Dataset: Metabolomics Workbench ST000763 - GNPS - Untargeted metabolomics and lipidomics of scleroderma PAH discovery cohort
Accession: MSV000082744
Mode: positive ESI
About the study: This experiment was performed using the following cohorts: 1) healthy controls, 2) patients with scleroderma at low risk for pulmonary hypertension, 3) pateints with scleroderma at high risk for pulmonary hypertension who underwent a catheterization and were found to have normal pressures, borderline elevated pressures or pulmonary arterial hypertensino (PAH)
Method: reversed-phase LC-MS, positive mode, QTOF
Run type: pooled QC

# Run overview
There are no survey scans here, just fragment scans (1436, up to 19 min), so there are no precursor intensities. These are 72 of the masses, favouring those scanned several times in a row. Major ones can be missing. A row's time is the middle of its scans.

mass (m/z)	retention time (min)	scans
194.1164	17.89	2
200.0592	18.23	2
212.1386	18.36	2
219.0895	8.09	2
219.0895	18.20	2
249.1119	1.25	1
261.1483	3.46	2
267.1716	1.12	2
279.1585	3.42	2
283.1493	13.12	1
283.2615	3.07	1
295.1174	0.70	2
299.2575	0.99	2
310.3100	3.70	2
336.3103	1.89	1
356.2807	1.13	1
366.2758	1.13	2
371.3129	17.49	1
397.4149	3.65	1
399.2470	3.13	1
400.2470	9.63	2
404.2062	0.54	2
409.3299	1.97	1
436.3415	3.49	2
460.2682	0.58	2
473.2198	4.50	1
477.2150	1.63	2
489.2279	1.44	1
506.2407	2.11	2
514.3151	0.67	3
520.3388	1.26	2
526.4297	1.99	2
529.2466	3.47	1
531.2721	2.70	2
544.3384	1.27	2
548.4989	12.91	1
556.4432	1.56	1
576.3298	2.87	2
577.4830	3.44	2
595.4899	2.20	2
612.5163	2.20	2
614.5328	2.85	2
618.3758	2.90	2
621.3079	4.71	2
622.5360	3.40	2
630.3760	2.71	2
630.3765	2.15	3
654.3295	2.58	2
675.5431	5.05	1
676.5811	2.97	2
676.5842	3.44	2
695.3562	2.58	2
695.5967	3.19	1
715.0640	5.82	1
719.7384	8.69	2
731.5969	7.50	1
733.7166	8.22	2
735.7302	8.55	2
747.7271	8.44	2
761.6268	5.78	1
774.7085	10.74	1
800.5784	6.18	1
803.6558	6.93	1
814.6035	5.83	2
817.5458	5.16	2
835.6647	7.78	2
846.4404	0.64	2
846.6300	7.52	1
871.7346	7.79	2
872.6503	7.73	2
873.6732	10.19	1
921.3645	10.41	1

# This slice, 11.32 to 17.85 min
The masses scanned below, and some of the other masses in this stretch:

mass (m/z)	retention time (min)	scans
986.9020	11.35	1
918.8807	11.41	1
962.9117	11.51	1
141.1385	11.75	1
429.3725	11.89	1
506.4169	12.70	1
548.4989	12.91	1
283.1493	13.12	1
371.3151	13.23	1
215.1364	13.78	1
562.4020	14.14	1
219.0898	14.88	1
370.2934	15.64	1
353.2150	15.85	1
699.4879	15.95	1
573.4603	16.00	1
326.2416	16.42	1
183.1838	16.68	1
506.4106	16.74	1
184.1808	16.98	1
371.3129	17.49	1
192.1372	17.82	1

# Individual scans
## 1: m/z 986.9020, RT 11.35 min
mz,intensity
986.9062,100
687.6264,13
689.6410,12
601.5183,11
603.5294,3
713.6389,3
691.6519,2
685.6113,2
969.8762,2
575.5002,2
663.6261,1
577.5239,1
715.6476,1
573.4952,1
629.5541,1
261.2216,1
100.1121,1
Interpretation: Ion formula probably C63H120NO6+.
Peaks:
- 601.5183 C39H69O4+
- 629.5541 C41H73O4+
- 663.6261 C43H83O4+
- 685.6113 C45H81O4+
- 687.6264 C45H83O4+
- 689.6410 C45H85O4+
- 986.9062 C63H120NO6+ precursor

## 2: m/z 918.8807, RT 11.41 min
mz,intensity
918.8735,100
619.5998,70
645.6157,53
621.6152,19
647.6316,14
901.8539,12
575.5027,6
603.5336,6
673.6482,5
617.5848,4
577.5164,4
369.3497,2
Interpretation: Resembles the [M+NH4]+ spectrum of TG 56:2 (m/z 932.8641); the precursor differs by +H2 -O. Ion C59H116NO5+, neutral C59H112O5. Reads as a carbonyl reduced to CH2. The link is tentative.
Peaks:
- 577.5164 C37H69O4+
- 617.5848 C41H77O3+
- 619.5998 C41H79O3+
- 621.6152 C41H81O3+
- 645.6157 C43H81O3+

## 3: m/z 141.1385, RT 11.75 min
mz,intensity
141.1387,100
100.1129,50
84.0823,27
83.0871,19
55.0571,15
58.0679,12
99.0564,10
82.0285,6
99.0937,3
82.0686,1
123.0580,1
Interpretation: Ion formula probably C8H17N2+.

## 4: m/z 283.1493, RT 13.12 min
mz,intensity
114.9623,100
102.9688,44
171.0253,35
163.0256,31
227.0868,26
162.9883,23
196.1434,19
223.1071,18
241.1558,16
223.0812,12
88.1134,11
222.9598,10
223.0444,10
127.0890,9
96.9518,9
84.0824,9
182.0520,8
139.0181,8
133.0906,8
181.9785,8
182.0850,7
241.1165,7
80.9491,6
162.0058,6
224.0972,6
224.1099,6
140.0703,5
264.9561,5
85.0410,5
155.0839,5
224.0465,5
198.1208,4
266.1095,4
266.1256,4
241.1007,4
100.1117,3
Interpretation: Likely formula C12H27O3PS ([M+H]+, ion C12H28O3PS+).

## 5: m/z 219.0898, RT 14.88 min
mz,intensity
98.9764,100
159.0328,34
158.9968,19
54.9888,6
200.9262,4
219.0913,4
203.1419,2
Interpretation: Reads as metal adduct ion. Confidence 0.71.

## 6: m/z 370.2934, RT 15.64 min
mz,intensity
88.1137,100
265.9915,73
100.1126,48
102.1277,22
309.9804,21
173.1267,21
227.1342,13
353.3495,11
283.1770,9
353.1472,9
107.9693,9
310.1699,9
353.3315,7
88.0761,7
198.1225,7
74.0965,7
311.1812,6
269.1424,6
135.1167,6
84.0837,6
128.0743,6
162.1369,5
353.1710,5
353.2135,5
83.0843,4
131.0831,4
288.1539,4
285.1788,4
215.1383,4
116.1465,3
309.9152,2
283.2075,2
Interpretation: Low-mass fragments fit 135.1167 C10H15+, 102.1277 C6H16N+, 100.1126 C6H14N+, 88.0761 C4H10NO+, 74.0965 C4H12N+. Formula: undetermined. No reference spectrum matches.

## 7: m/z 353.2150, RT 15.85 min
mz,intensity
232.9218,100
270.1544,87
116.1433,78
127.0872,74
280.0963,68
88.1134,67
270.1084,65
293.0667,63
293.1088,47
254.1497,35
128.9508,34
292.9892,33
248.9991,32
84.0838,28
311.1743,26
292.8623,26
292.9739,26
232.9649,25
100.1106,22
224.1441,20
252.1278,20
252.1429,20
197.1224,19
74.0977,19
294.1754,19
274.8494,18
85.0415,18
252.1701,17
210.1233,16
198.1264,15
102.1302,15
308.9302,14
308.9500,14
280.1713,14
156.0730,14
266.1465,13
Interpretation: Low-mass fragments fit 127.0872 C6H11N2O+, 116.1433 C7H18N+. Formula: undetermined. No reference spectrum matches.

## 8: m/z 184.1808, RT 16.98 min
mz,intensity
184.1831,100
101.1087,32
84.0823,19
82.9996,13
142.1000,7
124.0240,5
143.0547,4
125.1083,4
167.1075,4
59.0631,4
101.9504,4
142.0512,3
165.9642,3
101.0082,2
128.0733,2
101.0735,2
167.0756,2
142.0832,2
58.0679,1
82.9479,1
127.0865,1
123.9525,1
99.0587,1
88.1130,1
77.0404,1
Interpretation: Precursor loses C3H9N to 125.1083. Low-mass fragments fit 125.1083 C7H13N2+. Formula: undetermined. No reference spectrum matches.

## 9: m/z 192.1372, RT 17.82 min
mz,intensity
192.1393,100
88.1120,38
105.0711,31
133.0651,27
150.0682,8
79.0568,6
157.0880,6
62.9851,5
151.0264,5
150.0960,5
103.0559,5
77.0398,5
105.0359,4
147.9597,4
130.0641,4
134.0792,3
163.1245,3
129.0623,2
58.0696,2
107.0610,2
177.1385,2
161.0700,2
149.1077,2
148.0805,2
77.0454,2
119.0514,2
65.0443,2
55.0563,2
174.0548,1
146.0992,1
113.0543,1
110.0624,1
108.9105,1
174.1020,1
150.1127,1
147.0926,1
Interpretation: Likely formula C12H17NO ([M+H]+, ion C12H18NO+). Confidence 0.84.
Peaks:
- 88.1120 C5H14N+
- 105.0711 C8H9+ (loss of C4H9NO)
- 133.0651 C9H9O+ (loss of C3H9N)
- 192.1393 C12H18NO+ precursor

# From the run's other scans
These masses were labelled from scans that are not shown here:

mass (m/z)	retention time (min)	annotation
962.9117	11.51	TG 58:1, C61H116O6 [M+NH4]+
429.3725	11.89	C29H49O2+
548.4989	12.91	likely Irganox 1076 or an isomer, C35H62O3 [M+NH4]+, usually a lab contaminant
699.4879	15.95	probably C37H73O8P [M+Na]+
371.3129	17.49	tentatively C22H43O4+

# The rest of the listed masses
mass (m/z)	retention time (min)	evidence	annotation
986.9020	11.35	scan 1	tentatively C63H120NO6+
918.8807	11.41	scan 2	probably C59H112O5 [M+NH4]+
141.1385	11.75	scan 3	tentatively C8H17N2+
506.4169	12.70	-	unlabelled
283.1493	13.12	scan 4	probably C12H27O3PS [M+H]+
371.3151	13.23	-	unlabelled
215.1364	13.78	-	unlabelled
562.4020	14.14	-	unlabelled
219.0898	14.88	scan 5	probably a metal adduct ion
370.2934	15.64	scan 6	unlabelled
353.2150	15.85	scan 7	unlabelled
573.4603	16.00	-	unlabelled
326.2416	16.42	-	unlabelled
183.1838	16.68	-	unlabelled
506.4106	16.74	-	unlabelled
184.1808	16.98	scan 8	unlabelled
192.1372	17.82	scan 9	probably C12H17NO [M+H]+